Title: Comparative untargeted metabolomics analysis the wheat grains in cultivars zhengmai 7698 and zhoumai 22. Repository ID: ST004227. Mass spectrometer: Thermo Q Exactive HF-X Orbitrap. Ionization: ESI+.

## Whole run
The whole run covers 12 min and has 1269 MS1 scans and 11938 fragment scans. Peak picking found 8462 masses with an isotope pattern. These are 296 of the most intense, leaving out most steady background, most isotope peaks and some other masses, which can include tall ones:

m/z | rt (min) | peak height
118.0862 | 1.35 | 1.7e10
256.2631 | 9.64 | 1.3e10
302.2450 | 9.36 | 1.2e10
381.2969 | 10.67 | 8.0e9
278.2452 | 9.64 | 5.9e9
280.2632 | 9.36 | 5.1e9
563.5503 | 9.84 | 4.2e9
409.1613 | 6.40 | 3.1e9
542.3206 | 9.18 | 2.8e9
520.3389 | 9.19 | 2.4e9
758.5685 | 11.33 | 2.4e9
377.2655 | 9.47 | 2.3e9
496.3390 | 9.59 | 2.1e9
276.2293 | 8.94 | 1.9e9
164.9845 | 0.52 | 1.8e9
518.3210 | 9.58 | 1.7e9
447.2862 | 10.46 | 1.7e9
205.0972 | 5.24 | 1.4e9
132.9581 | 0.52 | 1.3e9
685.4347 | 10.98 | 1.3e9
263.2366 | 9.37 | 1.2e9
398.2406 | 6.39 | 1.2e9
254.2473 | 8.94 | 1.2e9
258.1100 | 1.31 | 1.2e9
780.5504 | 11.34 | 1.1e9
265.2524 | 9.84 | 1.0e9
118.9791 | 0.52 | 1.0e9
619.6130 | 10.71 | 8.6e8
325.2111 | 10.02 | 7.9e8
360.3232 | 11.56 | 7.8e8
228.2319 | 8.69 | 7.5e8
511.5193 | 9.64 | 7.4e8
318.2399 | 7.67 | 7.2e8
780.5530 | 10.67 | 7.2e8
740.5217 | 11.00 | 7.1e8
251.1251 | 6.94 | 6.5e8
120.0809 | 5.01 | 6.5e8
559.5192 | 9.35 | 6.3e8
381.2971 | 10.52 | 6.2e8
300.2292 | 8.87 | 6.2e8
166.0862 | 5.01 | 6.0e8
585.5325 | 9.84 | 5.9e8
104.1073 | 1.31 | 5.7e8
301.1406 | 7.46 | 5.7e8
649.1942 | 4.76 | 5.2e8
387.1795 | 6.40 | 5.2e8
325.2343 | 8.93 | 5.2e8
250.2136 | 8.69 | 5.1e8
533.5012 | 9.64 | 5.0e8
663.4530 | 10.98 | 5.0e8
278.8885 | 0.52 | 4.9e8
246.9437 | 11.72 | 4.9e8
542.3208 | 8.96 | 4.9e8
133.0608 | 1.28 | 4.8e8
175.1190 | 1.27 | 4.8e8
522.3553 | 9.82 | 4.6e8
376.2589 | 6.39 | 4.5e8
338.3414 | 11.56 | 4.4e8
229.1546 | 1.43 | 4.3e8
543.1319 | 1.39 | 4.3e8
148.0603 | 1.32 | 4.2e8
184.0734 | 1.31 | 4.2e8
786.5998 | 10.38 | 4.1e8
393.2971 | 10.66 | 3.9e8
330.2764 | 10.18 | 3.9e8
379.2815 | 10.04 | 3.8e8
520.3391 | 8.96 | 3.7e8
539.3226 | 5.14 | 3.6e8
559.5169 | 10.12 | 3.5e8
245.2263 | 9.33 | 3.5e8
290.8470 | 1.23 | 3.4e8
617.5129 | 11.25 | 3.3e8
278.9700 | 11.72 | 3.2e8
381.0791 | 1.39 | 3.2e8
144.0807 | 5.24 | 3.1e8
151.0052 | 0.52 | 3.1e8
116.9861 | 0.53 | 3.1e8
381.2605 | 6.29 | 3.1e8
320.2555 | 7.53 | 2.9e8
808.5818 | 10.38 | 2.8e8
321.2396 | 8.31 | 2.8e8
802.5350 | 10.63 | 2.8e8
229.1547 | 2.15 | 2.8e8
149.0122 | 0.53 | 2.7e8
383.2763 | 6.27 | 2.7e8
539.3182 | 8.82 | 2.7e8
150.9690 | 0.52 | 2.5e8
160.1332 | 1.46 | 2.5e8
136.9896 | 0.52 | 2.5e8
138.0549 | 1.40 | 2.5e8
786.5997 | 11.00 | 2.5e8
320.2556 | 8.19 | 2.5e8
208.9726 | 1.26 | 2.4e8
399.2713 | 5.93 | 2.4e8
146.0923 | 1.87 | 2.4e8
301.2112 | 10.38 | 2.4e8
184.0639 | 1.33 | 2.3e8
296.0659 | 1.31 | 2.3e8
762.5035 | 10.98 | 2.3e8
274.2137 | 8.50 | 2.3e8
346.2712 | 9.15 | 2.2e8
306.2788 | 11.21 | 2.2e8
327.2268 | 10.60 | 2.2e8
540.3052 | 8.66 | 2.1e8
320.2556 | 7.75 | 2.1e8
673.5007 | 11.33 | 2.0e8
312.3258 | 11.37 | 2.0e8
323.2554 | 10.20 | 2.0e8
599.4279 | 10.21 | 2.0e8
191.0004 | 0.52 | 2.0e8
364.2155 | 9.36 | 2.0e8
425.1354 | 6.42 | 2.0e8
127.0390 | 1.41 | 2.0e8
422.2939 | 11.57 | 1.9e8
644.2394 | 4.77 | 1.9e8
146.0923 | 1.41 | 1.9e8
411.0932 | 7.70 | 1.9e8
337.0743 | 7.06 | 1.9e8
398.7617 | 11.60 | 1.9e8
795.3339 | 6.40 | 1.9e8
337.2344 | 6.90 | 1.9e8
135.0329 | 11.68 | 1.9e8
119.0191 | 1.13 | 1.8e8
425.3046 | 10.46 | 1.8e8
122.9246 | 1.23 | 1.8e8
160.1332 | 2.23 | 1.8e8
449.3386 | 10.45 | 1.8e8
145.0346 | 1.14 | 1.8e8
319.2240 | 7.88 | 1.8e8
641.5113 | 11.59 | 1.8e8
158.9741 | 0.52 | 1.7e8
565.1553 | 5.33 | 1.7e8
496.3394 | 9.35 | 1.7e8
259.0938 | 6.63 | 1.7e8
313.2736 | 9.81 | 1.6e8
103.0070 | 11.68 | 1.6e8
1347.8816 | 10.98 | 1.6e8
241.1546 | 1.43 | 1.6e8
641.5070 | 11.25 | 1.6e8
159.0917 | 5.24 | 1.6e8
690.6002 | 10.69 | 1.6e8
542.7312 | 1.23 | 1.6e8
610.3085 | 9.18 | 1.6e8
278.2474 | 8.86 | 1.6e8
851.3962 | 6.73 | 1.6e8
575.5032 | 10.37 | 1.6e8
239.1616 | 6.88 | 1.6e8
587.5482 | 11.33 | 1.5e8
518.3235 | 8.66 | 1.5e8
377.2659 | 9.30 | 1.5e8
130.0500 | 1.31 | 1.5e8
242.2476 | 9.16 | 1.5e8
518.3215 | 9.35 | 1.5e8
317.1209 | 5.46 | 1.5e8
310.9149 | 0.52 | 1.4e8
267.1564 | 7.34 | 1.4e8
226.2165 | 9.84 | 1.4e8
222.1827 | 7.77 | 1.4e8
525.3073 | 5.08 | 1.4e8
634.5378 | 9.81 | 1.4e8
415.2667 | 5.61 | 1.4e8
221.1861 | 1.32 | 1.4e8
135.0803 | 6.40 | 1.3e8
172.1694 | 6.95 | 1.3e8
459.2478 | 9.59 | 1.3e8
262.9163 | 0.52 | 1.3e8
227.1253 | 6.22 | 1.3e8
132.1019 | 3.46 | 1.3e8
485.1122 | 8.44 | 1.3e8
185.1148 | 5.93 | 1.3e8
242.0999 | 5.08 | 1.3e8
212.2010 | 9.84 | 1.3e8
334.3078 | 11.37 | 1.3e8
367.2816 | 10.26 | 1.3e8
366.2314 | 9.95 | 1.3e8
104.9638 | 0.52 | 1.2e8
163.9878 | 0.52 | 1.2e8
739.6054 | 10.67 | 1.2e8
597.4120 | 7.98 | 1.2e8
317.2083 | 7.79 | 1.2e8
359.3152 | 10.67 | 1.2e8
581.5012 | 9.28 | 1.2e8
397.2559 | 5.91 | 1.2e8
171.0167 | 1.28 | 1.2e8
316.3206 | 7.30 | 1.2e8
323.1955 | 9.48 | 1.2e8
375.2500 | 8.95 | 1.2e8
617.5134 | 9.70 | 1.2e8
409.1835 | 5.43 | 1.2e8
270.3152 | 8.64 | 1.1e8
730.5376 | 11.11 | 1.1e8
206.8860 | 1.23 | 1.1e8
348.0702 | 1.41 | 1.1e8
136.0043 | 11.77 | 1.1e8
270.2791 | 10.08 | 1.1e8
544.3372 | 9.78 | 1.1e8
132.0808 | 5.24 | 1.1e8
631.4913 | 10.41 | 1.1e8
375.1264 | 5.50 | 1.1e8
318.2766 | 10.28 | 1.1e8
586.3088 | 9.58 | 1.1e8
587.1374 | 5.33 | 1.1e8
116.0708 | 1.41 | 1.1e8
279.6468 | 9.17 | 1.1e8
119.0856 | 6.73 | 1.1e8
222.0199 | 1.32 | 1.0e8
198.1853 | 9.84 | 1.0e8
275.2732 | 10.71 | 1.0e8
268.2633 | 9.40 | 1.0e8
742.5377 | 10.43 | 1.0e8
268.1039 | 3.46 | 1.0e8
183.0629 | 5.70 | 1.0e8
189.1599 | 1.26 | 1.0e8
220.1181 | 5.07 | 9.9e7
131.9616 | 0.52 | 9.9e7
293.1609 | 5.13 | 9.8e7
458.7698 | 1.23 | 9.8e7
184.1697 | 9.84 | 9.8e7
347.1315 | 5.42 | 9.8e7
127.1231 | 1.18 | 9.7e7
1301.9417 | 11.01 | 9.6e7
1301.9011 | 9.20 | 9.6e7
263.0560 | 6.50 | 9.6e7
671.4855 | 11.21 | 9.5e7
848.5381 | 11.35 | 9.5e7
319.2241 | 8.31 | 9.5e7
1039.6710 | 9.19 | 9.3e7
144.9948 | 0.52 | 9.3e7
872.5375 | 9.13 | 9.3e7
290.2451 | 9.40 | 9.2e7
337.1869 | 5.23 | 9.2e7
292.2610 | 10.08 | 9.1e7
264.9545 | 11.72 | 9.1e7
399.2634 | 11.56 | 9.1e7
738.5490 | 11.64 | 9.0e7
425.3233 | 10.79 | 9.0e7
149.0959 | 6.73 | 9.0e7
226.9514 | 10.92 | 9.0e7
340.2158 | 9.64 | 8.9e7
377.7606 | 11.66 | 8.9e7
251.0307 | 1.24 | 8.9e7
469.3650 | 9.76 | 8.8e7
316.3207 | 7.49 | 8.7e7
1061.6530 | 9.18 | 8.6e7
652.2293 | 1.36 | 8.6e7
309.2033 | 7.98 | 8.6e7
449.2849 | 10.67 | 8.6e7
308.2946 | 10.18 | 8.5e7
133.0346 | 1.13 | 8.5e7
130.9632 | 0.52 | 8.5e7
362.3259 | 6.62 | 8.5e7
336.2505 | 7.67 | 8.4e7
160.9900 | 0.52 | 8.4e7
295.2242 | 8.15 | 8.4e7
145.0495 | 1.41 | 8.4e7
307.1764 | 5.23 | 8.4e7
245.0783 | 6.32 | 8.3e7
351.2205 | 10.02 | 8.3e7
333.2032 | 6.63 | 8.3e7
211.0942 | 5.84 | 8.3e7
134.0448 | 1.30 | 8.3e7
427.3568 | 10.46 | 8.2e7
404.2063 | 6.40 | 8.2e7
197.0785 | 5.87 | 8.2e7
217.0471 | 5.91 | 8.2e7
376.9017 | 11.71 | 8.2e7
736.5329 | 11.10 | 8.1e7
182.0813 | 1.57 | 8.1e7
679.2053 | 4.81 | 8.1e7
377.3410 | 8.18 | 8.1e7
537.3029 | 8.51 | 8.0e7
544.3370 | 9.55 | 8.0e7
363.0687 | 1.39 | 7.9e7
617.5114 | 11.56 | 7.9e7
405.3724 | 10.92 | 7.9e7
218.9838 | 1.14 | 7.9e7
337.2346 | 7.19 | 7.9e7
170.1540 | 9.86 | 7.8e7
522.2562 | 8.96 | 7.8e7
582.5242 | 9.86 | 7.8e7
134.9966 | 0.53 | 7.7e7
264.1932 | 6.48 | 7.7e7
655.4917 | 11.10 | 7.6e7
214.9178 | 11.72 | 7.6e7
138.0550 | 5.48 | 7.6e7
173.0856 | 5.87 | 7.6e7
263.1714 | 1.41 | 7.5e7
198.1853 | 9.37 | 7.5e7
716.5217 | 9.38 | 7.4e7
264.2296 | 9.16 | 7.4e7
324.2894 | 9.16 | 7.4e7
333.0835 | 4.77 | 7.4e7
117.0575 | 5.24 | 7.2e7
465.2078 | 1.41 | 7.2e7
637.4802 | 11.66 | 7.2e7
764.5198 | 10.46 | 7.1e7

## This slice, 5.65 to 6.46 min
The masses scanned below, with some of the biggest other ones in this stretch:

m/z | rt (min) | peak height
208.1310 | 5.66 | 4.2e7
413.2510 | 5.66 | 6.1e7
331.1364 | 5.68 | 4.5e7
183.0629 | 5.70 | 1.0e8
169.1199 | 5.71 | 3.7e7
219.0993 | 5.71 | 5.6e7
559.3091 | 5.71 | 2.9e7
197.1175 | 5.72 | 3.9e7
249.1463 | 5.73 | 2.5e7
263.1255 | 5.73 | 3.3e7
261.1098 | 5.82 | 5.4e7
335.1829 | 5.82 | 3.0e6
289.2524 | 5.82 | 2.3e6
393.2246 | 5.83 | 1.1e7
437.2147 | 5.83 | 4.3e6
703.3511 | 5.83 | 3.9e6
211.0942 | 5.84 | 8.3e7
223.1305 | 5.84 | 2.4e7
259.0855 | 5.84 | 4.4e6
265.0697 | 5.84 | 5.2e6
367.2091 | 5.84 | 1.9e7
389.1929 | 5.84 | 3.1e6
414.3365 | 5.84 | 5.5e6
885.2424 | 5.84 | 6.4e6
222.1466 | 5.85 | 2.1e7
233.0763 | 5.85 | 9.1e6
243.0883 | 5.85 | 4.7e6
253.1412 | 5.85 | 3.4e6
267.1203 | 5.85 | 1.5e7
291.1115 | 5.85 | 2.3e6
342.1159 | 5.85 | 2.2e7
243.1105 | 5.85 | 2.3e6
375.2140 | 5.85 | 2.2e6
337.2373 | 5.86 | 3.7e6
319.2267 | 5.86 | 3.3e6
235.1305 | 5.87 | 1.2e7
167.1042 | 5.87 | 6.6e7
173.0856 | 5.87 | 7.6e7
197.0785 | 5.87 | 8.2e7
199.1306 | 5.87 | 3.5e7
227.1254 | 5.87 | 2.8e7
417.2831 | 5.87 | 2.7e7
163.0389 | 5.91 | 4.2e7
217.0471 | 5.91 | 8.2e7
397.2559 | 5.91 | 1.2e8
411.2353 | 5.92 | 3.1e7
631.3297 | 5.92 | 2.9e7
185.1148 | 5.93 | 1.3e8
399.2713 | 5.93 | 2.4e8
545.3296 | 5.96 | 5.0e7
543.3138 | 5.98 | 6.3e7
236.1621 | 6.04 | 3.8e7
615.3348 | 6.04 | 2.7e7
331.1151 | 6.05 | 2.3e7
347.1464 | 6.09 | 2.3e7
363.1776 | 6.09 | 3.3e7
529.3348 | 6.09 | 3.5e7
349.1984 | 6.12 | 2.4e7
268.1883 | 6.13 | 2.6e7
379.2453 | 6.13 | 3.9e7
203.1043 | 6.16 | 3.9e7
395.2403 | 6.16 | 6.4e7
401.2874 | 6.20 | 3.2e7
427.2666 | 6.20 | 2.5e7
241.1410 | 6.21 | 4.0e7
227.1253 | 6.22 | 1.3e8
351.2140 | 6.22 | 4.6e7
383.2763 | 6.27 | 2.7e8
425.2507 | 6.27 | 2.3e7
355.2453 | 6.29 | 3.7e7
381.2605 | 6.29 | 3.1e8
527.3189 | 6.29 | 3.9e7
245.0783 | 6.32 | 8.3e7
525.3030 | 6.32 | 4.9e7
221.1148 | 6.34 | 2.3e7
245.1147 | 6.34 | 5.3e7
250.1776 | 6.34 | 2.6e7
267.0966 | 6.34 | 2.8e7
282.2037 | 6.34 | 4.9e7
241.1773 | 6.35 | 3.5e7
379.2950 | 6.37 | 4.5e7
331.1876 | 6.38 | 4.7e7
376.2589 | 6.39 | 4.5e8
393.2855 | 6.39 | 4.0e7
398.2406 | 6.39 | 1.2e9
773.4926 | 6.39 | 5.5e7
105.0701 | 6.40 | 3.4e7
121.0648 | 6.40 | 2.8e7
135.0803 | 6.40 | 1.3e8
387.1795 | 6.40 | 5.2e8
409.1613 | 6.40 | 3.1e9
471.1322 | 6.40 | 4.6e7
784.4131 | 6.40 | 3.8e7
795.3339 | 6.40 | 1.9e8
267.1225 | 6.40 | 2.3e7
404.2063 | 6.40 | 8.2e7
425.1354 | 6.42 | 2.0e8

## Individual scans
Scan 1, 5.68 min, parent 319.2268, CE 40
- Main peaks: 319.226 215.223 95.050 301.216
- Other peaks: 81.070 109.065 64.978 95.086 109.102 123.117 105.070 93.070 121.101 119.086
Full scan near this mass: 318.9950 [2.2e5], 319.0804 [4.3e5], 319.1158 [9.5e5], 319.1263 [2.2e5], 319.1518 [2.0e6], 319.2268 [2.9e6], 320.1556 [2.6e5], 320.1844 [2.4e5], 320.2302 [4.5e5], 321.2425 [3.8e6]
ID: Ion formula C20H31O3+; adduct and structure open. The spectrum may be mixed.
Peak formulas, by exact mass: 319.226 C20H31O3+ precursor; 301.216 C20H29O2+ (H2O lost); 123.117 C9H15+; 121.101 C9H13+; 119.086 C9H11+; 109.102 C8H13+; 109.065 C7H9O+; 105.070 C8H9+; 95.086 C7H11+; 95.050 C6H7O+; 93.070 C7H9+; 81.070 C6H9+

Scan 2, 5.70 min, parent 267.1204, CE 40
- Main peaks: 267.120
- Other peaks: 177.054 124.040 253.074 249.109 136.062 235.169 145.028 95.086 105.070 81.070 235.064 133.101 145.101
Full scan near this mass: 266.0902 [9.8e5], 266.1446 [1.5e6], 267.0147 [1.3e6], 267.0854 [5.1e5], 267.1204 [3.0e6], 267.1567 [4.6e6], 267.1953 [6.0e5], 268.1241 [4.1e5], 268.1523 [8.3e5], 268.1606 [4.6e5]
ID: Ion formula C12H20NaO5+; adduct and structure open. This scan alone may not settle the call. The spectrum may be mixed.

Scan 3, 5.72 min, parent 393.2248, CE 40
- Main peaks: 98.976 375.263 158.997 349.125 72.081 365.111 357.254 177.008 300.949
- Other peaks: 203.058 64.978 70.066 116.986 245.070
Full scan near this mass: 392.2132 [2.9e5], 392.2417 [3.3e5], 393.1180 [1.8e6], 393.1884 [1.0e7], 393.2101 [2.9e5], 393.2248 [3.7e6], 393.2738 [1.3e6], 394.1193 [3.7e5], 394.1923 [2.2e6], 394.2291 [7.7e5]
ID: By mass alone: 72.081 C4H10N+, 70.066 C4H8N+. Commonly read as 70.066 (proline immonium), though other structures fit. The spectrum may be mixed.

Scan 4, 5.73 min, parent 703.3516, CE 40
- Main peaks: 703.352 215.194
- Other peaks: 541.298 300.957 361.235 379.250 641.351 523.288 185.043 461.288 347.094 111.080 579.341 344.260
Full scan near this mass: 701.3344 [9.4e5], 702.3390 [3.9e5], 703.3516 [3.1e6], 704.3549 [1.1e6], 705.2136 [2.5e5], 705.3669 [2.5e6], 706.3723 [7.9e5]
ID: Precursor loses C6H10O5 to 541.298, C6H12O6 to 523.288.

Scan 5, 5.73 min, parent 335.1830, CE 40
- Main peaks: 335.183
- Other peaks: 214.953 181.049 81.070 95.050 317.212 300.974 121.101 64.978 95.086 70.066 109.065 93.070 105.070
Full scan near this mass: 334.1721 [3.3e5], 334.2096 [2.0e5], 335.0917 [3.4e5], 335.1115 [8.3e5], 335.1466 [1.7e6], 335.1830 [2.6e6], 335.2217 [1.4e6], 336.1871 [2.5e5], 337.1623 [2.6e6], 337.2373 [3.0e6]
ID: By mass alone: 121.101 C9H13+, 109.065 C7H9O+, 105.070 C8H9+, 95.086 C7H11+, 95.050 C6H7O+, 93.070 C7H9+, 81.070 C6H9+, 70.066 C4H8N+. Commonly read as 70.066 (proline immonium), though other structures fit. The spectrum may be mixed.

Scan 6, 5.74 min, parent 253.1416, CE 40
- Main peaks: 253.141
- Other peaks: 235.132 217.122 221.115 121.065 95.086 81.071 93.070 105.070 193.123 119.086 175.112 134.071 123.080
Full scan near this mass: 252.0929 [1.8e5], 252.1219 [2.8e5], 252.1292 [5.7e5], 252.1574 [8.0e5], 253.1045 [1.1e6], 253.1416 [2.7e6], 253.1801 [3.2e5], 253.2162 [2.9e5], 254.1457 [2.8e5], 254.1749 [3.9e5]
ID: Likely formula C12H22O4 ([M+Na]+, ion C12H22NaO4+). This scan alone may not settle the call.
Peak formulas, by exact mass: 253.141 C12H22NaO4+ precursor; 235.132 C12H20NaO3+ (H2O lost); 221.115 C11H18NaO3+ (CH4O lost); 193.123 C12H17O2+; 175.112 C12H15O+; 123.080 C8H11O+; 121.065 C8H9O+; 119.086 C9H11+; 105.070 C8H9+; 95.086 C7H11+; 93.070 C7H9+; 81.071 C6H9+

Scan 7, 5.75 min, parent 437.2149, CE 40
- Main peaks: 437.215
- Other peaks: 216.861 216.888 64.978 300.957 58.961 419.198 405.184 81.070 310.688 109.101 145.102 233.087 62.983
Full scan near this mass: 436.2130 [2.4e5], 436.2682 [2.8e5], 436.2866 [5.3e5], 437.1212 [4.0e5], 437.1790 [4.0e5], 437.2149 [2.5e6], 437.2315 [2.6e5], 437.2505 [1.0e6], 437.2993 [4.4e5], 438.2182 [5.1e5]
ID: Ion formula C21H34NaO8+; adduct and structure open. This scan alone may not settle the call. The spectrum may be mixed.

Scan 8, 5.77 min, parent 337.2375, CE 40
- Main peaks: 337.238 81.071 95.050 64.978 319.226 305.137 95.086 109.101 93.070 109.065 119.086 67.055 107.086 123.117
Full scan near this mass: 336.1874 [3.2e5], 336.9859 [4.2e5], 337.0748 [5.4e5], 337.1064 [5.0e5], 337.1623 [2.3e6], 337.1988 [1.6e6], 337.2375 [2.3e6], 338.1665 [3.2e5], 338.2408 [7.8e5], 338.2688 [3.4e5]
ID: Likely formula C20H32O4 ([M+H]+, ion C20H33O4+). The spectrum may be mixed.
Peak formulas, by exact mass: 337.238 C20H33O4+ precursor; 319.226 C20H31O3+ (H2O lost); 123.117 C9H15+; 119.086 C9H11+; 109.101 C8H13+; 109.065 C7H9O+; 107.086 C8H11+; 95.086 C7H11+; 95.050 C6H7O+; 93.070 C7H9+; 81.071 C6H9+; 67.055 C5H7+

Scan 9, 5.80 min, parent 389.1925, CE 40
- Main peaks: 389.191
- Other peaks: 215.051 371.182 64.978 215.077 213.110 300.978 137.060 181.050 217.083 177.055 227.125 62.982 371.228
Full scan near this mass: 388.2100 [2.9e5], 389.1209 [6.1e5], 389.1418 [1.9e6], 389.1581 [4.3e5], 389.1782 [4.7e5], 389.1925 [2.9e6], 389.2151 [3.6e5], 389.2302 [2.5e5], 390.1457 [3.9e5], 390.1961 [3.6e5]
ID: Precursor loses H2O to 371.182. The spectrum may be mixed.

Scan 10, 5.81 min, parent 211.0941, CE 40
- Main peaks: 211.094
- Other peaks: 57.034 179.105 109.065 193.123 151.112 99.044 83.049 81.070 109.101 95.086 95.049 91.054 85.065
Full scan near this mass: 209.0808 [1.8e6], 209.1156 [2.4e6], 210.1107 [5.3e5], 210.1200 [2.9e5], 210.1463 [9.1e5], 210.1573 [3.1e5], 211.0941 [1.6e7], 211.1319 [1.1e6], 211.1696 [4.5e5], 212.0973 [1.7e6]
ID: Likely formula C9H16O4 ([M+Na]+, ion C9H16NaO4+).
Peak formulas, by exact mass: 211.094 C9H16NaO4+ precursor; 109.101 C8H13+; 109.065 C7H9O+; 99.044 C5H7O2+; 95.086 C7H11+; 95.049 C6H7O+; 91.054 C7H7+; 85.065 C5H9O+; 83.049 C5H7O+; 81.070 C6H9+; 57.034 C3H5O+

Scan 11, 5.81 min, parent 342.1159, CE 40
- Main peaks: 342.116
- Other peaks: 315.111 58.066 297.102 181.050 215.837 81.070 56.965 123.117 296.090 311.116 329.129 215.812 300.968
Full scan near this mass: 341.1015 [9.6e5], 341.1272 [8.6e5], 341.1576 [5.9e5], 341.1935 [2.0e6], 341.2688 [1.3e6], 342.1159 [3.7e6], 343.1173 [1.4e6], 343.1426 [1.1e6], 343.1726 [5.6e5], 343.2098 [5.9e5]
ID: By mass alone: 123.117 C9H15+, 81.070 C6H9+, 58.066 C3H8N+.

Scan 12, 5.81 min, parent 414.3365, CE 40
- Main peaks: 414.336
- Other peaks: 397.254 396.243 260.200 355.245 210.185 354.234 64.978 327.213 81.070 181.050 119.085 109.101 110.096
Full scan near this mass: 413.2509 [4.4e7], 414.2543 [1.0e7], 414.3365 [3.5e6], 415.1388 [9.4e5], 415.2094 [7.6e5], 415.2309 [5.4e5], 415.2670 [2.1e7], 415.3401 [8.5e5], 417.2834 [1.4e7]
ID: Ion formula probably C27H44NO2+. The spectrum may be mixed.

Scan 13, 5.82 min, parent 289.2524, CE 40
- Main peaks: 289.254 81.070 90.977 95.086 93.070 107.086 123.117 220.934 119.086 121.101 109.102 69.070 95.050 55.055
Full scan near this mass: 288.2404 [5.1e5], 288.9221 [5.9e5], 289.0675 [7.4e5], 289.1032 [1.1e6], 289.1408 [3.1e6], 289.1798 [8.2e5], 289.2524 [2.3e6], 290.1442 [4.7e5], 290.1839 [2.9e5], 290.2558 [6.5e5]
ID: Ion formula C20H33O+; adduct and structure open. Class: Prenol lipids.
Peak formulas, by exact mass: 289.254 C20H33O+ precursor; 123.117 C9H15+; 121.101 C9H13+; 119.086 C9H11+; 109.102 C8H13+; 107.086 C8H11+; 95.086 C7H11+; 95.050 C6H7O+; 93.070 C7H9+; 81.070 C6H9+; 69.070 C5H9+; 55.055 C4H7+

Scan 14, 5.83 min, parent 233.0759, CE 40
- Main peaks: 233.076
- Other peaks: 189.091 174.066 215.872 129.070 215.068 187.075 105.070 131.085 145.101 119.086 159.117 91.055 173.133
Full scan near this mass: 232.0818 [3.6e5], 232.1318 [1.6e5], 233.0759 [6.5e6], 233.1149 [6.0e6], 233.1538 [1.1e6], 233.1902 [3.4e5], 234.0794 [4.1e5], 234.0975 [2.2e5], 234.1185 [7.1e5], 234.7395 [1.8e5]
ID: Comes out with scan 10, and the two masses fit one molecule, C9H16O4, as [M+Na]+ there and [M+2Na-H]+ here. Without that clue: By mass alone: 145.101 C11H13+, 129.070 C10H9+, 119.086 C9H11+, 105.070 C8H9+, 91.055 C7H7+. Commonly read as 91.055 (benzyl or tropylium), though other structures fit. The spectrum may be mixed.

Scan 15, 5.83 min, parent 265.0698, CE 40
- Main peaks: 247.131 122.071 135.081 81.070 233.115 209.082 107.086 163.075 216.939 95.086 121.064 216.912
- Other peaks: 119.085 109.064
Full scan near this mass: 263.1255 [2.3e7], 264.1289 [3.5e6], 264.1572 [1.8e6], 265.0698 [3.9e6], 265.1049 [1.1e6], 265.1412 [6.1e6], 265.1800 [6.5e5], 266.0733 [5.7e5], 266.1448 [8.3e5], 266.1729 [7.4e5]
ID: Ion formula C12H10N4NaO2+; adduct and structure open. This ion alone may not settle the call. The spectrum may be mixed.

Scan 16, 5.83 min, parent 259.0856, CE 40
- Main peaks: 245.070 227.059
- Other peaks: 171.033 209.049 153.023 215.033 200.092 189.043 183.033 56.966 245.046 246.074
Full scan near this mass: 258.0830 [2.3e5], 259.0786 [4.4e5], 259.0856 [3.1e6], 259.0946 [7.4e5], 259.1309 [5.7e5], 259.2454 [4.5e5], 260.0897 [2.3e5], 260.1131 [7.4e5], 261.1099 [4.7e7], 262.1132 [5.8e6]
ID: Likely metal adduct ion.

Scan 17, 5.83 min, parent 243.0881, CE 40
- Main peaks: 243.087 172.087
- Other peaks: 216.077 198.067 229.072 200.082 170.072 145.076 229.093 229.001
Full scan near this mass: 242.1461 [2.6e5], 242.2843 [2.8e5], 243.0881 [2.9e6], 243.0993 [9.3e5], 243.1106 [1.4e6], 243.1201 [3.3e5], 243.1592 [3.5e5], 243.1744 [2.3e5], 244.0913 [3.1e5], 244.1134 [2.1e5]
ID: Level 2: lumichrome | C12H10N4O2 | [M+H]+ | Cc1cc2nc3[nH]c(=O)[nH]c(=O)c3nc2cc1C. (Organoheterocyclic compounds > Pteridines and derivatives).
Peak formulas, by exact mass: 243.087 C12H11N4O2+ precursor; 216.077 C11H10N3O2+ (HCN lost); 200.082 C11H10N3O+ (HNCO lost); 198.067 C11H8N3O+ (CH3NO lost); 172.087 C10H10N3+ (C2HNO2 lost); 170.072 C10H8N3+ (C2H3NO2 lost); 145.076 C9H9N2+ (C3H2N2O2 lost)

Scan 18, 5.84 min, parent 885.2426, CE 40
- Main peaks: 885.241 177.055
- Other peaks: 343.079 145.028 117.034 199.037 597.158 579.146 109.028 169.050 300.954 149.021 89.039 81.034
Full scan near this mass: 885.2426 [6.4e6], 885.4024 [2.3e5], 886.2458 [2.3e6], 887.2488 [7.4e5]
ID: [M+Na]+ of C40H46O21; a weak lead is COc1cc(C=CC(=O)OCC2OC(COC(C)=O)(OC3OC(COC(C)=O)C(OC(C)=O)C(O)C3OC(C)=O)C(OC(=O)C=Cc3ccc(O)c(OC)c3)C2O)ccc1O or something close to it.
Peak formulas, by exact mass: 885.241 C40H46NaO21+ precursor; 597.158 C28H30NaO13+; 579.146 C28H28NaO12+; 343.079 C16H16NaO7+; 199.037 C10H8NaO3+; 177.055 C10H9O3+; 169.050 C8H9O4+; 149.021 C6H6NaO3+; 145.028 C9H5O2+; 117.034 C8H5O+; 109.028 C6H5O2+; 89.039 C7H5+; 81.034 C5H5O+

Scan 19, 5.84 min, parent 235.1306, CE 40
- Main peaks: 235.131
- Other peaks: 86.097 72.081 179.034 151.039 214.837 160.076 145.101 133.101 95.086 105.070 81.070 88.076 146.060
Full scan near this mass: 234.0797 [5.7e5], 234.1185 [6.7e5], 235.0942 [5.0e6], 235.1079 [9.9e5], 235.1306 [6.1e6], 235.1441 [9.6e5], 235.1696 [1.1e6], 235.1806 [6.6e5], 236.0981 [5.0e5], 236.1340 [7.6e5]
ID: By mass alone: 95.086 C7H11+, 88.076 C4H10NO+, 86.097 C5H12N+, 81.070 C6H9+, 72.081 C4H10N+. Commonly read as 86.097 (leucine or isoleucine immonium), though other structures fit. The spectrum may be mixed.

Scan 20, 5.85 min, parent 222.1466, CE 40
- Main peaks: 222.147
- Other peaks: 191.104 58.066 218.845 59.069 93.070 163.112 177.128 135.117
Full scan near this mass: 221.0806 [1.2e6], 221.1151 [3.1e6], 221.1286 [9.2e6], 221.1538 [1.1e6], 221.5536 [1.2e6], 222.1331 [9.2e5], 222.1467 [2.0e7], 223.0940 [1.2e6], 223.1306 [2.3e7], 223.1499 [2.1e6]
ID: Ion formula probably C11H21NNaO2+.
Peak formulas, by exact mass: 222.147 C11H21NNaO2+ precursor; 191.104 C10H16NaO2+ (CH5N lost); 163.112 C11H15O+; 135.117 C10H15+; 93.070 C7H9+; 58.066 C3H8N+

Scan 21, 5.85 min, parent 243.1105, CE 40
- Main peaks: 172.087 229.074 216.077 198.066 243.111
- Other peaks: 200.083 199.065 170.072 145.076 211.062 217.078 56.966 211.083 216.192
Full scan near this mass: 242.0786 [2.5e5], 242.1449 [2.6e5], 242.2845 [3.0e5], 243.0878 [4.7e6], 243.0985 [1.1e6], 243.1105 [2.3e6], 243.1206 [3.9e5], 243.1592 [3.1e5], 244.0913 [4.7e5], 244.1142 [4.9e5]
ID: [M+Na]+ of C12H16N2O2; best candidate, uncertain: O=c1cccc2n1CC1CC2CN(CO)C1. This ion alone may not settle the call. The spectrum may be mixed.
Peak formulas, by exact mass: 243.111 C12H16N2NaO2+ precursor; 198.066 C11H11NaO2+•; 172.087 C10H13NaO+•; 170.072 C10H11NaO+•; 145.076 C9H9N2+ (C3H7NaO2 lost)

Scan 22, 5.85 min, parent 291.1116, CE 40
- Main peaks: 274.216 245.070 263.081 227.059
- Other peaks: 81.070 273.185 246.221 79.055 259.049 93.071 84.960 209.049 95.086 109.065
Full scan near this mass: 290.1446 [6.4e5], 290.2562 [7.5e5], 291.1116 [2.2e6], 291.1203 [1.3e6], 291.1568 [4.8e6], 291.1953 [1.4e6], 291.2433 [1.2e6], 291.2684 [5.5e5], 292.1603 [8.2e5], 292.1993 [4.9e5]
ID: Precursor loses C2H4 to 263.081, C2H6O to 245.070. By mass alone: 109.065 C7H9O+, 95.086 C7H11+, 93.071 C7H9+, 81.070 C6H9+, 79.055 C6H7+. The spectrum may be mixed.

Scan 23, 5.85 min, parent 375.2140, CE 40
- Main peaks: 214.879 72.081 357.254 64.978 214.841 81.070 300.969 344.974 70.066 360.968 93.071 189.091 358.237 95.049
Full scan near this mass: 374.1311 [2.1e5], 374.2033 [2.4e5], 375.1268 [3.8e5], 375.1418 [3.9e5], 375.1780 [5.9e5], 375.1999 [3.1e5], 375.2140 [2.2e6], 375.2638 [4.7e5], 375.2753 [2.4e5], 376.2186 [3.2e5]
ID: By mass alone: 95.049 C6H7O+, 93.071 C7H9+, 81.070 C6H9+, 72.081 C4H10N+, 70.066 C4H8N+. Commonly read as 70.066 (proline immonium), though other structures fit. The spectrum may be mixed.

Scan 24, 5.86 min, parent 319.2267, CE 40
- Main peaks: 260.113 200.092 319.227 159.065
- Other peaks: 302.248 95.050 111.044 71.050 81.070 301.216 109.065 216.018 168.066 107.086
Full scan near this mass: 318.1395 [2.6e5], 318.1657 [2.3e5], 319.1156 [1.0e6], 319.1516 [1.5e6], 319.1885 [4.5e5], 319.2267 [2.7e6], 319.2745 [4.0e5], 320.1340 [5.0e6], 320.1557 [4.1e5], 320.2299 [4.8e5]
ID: Ion formula C20H31O3+; adduct and structure open. The spectrum may be mixed.

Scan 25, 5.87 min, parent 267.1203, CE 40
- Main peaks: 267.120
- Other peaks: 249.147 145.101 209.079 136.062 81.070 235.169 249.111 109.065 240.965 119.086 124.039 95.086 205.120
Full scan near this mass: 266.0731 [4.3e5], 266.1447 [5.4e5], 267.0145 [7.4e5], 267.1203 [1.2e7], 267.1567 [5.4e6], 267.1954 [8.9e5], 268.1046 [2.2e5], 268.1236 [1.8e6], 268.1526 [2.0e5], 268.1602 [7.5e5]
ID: Likely formula C12H20O5 ([M+Na]+, ion C12H20NaO5+).
Peak formulas, by exact mass: 267.120 C12H20NaO5+ precursor; 249.111 C12H18NaO4+ (H2O lost); 209.079 C9H14NaO4+ (C3H6O lost); 205.120 C11H18NaO2+ (CH2O3 lost); 145.101 C11H13+; 119.086 C9H11+; 109.065 C7H9O+; 95.086 C7H11+; 81.070 C6H9+

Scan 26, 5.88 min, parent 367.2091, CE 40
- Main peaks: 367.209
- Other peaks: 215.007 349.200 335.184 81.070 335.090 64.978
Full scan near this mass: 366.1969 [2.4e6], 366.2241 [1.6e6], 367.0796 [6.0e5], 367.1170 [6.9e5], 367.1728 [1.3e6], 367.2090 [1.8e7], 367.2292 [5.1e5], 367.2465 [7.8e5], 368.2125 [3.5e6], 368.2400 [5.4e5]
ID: Ion formula probably C18H32NaO6+.

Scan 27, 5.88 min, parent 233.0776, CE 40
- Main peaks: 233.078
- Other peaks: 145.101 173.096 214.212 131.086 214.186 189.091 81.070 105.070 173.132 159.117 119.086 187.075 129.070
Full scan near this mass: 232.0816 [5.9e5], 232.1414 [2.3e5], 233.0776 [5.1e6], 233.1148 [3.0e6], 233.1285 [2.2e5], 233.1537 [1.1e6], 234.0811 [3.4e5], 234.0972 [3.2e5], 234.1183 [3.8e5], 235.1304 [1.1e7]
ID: Comes out with scan 10, and together they fit one molecule, C9H16O4, as [M+Na]+ there and [M+2Na-H]+ here. Going by this scan only: Likely formula C11H14O4 ([M+Na]+, ion C11H14NaO4+). This scan alone may not settle the call.
Peak formulas, by exact mass: 233.078 C11H14NaO4+ precursor; 131.086 C10H11+; 129.070 C10H9+; 119.086 C9H11+; 105.070 C8H9+; 81.070 C6H9+

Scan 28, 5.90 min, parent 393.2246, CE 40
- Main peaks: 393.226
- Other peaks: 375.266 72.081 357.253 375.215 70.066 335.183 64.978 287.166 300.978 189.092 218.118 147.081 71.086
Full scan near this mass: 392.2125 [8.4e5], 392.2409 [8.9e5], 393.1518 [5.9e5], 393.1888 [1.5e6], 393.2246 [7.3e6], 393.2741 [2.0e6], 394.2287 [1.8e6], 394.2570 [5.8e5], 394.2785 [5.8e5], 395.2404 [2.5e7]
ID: Precursor loses H2O to 375.215. By mass alone: 72.081 C4H10N+, 71.086 C5H11+, 70.066 C4H8N+. Commonly read as 70.066 (proline immonium), though other structures fit.

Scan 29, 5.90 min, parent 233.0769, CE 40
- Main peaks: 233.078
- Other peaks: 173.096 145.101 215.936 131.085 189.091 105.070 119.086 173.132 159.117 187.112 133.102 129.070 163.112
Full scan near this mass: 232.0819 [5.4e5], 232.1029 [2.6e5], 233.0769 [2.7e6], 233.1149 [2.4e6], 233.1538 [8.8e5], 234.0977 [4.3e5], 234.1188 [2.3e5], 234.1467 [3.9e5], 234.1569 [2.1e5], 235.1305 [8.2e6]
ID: Appears at about the same time as scan 10, and together they fit one molecule, C9H16O4, as [M+Na]+ there and [M+2Na-H]+ here. From this scan alone: Ion formula probably C11H14NaO4+. This scan alone may not settle the call. The spectrum may be mixed.
Peak formulas, by exact mass: 233.078 C11H14NaO4+ precursor; 131.085 C10H11+; 129.070 C10H9+; 119.086 C9H11+; 105.070 C8H9+

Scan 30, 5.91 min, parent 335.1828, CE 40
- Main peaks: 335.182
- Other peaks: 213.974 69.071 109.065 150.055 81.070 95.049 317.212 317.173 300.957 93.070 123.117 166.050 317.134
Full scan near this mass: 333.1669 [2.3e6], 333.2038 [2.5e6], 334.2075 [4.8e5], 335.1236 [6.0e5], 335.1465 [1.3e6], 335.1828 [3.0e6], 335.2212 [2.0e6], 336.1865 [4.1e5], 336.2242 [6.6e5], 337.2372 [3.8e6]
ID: By mass alone: 123.117 C9H15+, 109.065 C7H9O+, 95.049 C6H7O+, 93.070 C7H9+, 81.070 C6H9+, 69.071 C5H9+. The spectrum may be mixed.

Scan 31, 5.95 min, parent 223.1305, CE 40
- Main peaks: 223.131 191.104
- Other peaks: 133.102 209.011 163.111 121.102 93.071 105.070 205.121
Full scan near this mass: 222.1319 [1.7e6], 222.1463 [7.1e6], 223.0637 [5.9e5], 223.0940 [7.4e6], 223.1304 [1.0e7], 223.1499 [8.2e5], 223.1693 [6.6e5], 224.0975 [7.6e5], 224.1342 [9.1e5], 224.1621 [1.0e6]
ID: Likely formula C11H20O3 ([M+Na]+, ion C11H20NaO3+).
Peak formulas, by exact mass: 223.131 C11H20NaO3+ precursor; 205.121 C11H18NaO2+ (H2O lost); 191.104 C10H16NaO2+ (CH4O lost); 163.111 C11H15O+; 133.102 C10H13+; 121.102 C9H13+; 105.070 C8H9+; 93.071 C7H9+

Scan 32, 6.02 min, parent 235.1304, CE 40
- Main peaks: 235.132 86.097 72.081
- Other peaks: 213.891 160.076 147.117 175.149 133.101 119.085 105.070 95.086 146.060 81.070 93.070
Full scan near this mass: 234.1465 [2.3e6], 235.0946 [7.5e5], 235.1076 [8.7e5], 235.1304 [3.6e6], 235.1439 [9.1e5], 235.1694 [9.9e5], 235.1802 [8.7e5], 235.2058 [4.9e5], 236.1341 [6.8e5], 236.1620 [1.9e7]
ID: By mass alone: 95.086 C7H11+, 93.070 C7H9+, 86.097 C5H12N+, 81.070 C6H9+, 72.081 C4H10N+. Commonly read as 86.097 (leucine or isoleucine immonium), though other structures fit. The spectrum may be mixed.

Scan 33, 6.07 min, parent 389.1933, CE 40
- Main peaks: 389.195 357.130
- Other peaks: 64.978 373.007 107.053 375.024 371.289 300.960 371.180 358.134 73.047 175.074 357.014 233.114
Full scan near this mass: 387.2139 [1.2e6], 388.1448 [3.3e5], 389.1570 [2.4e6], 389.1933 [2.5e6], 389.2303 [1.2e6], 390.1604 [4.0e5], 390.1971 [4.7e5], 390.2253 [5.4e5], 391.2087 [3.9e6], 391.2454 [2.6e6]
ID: Ion formula probably C20H30NaO6+. The spectrum may be mixed.

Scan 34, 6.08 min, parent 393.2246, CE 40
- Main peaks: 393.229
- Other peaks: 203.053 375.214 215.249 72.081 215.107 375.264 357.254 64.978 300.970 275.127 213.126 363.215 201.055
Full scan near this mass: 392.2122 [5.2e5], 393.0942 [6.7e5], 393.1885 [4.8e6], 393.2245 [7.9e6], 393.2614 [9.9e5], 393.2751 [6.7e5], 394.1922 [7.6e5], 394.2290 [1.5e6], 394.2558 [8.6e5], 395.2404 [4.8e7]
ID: Precursor loses H2O to 375.214. By mass alone: 72.081 C4H10N+.

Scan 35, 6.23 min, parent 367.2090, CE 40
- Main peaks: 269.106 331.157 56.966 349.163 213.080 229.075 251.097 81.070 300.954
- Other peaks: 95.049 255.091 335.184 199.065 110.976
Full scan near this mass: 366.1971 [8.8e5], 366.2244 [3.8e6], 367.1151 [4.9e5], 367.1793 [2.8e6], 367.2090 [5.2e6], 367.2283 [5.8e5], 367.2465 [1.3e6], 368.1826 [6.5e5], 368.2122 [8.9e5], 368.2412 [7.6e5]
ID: By mass alone: 95.049 C6H7O+, 81.070 C6H9+. The spectrum may be mixed.

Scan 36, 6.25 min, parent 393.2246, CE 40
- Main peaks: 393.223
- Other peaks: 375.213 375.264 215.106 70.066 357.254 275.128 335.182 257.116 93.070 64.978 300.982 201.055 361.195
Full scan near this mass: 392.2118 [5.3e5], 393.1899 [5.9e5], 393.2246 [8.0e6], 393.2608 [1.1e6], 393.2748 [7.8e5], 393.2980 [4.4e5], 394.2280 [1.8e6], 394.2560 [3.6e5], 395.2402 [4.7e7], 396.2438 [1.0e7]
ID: By mass alone: 93.070 C7H9+, 70.066 C4H8N+. Commonly read as 70.066 (proline immonium), though other structures fit.

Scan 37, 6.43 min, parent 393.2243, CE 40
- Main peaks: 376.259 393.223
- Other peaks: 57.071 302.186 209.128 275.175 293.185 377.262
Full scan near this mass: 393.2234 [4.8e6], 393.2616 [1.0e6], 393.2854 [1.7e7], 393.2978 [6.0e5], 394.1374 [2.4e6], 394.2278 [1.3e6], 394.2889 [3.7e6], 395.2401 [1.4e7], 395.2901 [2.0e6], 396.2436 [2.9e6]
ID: Ion formula probably C20H34NaO6+. This scan alone may not settle the call. Some main peaks are unassigned, so the spectrum may be mixed. The spectrum may be mixed.

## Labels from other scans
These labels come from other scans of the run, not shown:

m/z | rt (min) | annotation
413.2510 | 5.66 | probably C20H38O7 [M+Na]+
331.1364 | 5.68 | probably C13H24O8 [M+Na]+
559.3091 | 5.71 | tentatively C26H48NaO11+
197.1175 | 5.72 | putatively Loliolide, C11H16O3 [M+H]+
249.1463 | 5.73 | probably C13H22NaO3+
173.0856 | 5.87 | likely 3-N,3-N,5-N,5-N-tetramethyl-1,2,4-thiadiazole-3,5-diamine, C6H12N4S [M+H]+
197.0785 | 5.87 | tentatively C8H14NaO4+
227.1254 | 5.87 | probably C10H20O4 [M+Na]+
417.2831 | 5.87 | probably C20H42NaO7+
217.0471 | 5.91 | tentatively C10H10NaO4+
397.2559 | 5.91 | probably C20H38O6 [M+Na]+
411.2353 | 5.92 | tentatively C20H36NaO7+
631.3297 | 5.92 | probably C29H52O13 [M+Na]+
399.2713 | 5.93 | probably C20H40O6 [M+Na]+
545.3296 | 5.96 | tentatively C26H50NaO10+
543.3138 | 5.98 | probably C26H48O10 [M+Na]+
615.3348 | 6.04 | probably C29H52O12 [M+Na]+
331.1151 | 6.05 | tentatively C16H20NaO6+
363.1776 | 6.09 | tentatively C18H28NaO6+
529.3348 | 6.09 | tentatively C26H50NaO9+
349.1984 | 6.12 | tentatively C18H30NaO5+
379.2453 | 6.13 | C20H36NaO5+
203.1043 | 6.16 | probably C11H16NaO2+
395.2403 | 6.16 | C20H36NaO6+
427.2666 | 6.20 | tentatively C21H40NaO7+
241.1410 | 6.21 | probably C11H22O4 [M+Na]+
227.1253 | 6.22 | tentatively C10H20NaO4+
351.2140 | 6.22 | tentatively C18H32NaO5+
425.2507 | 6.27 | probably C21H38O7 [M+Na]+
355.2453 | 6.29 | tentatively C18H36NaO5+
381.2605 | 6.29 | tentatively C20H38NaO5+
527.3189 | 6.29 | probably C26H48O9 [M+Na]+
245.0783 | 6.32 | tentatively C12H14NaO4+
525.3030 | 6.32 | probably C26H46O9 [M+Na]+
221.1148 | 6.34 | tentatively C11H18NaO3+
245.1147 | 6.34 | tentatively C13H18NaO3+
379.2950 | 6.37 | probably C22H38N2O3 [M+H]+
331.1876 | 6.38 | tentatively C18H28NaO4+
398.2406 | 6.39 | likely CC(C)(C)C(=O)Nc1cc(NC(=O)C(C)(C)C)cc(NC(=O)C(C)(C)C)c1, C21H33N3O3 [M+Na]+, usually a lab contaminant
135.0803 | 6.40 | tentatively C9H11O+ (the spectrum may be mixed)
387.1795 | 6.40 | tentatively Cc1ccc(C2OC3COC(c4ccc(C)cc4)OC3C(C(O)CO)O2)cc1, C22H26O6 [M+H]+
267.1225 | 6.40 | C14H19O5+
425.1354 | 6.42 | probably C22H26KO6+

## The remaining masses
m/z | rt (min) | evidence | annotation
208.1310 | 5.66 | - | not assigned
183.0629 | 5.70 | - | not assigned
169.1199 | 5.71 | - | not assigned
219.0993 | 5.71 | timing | probably [M+Na]+ of the molecule that gives 197.1175 (putatively Loliolide)
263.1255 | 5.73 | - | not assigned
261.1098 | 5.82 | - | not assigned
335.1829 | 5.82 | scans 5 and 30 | not assigned
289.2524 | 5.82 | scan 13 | C20H33O+
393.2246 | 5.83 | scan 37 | tentatively C20H34NaO6+ (the spectrum may be mixed)
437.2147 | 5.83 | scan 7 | probably C21H34NaO8+ (the spectrum may be mixed)
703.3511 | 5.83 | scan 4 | not assigned
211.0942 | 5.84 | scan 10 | probably C9H16O4 [M+Na]+
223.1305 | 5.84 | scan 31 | probably C11H20O3 [M+Na]+
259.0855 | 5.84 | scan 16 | probably a metal adduct ion
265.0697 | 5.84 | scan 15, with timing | probably [M+Na]+ of the molecule that gives 243.0883 (putatively lumichrome)
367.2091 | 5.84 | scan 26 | tentatively C18H32NaO6+
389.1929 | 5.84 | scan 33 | tentatively C20H30NaO6+ (the spectrum may be mixed)
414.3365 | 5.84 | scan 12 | tentatively C27H44NO2+ (the spectrum may be mixed)
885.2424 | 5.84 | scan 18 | tentatively COc1cc(C=CC(=O)OCC2OC(COC(C)=O)(OC3OC(COC(C)=O)C(OC(C)=O)C(O)C3OC(C)=O)C(OC(=O)C=Cc3ccc(O)c(OC)c3)C2O)ccc1O or an isomer, C40H46O21 [M+Na]+
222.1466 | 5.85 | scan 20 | tentatively C11H21NNaO2+
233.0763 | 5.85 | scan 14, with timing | probably [M+2Na-H]+ of the molecule that gives 211.0942 (C9H16O4)
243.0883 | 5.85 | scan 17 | putatively lumichrome, C12H10N4O2 [M+H]+
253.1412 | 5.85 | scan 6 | probably C12H22O4 [M+Na]+
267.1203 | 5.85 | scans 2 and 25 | probably C12H20O5 [M+Na]+
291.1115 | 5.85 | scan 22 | not assigned
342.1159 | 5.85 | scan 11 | not assigned
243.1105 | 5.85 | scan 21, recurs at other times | tentatively O=c1cccc2n1CC1CC2CN(CO)C1, C12H16N2O2 [M+Na]+ (the spectrum may be mixed) (perhaps background, or a peak's tail)
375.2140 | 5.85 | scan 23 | not assigned
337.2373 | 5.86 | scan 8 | probably C20H32O4 [M+H]+ (the spectrum may be mixed)
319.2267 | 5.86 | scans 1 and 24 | C20H31O3+ (the spectrum may be mixed)
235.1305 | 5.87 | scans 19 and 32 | not assigned
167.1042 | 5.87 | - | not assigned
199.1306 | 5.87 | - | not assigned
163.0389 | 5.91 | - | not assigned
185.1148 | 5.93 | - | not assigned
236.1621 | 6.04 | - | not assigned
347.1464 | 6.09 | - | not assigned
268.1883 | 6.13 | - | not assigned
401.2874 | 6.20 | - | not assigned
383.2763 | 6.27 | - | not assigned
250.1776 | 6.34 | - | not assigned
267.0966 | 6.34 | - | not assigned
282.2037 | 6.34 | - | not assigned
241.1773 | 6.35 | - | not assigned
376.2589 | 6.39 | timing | probably [M+H]+ of the molecule that gives 398.2406 (C21H33N3O3), usually a lab contaminant
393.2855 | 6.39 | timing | probably [M+NH4]+ of the molecule that gives 398.2406 (C21H33N3O3), usually a lab contaminant
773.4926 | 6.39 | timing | probably [2M+Na]+ of the molecule that gives 398.2406 (C21H33N3O3), usually a lab contaminant
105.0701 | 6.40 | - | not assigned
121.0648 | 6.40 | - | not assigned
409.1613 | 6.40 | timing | probably [M+Na]+ of the molecule that gives 387.1795 (C22H26O6)
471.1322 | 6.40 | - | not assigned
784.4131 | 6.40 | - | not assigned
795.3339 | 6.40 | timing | probably [2M+Na]+ of the molecule that gives 387.1795 (C22H26O6)
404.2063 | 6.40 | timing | probably [M+NH4]+ of the molecule that gives 387.1795 (C22H26O6)

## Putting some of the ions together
- At 5.72 min, 2 masses probably come from one molecule, putatively Loliolide (C11H16O3): 197.1175 [M+H]+ and 219.0993 [M+Na]+.
- At 5.84 min, 2 masses probably come from one molecule, C9H16O4: 211.0942 [M+Na]+ and 233.0763 [M+2Na-H]+.
- At 5.85 min, 2 masses probably come from one molecule, putatively lumichrome (C12H10N4O2): 243.0883 [M+H]+ and 265.0697 [M+Na]+.
- At 6.39 min, 4 masses probably come from one molecule, likely CC(C)(C)C(=O)Nc1cc(NC(=O)C(C)(C)C)cc(NC(=O)C(C)(C)C)c1 (C21H33N3O3), usually a lab contaminant: 398.2406 [M+Na]+, 376.2589 [M+H]+, 393.2855 [M+NH4]+ and 773.4926 [2M+Na]+.
- At 6.40 min, 4 masses probably come from one molecule, tentatively Cc1ccc(C2OC3COC(c4ccc(C)cc4)OC3C(C(O)CO)O2)cc1 (C22H26O6): 387.1795 [M+H]+, 409.1613 [M+Na]+, 404.2063 [M+NH4]+ and 795.3339 [2M+Na]+.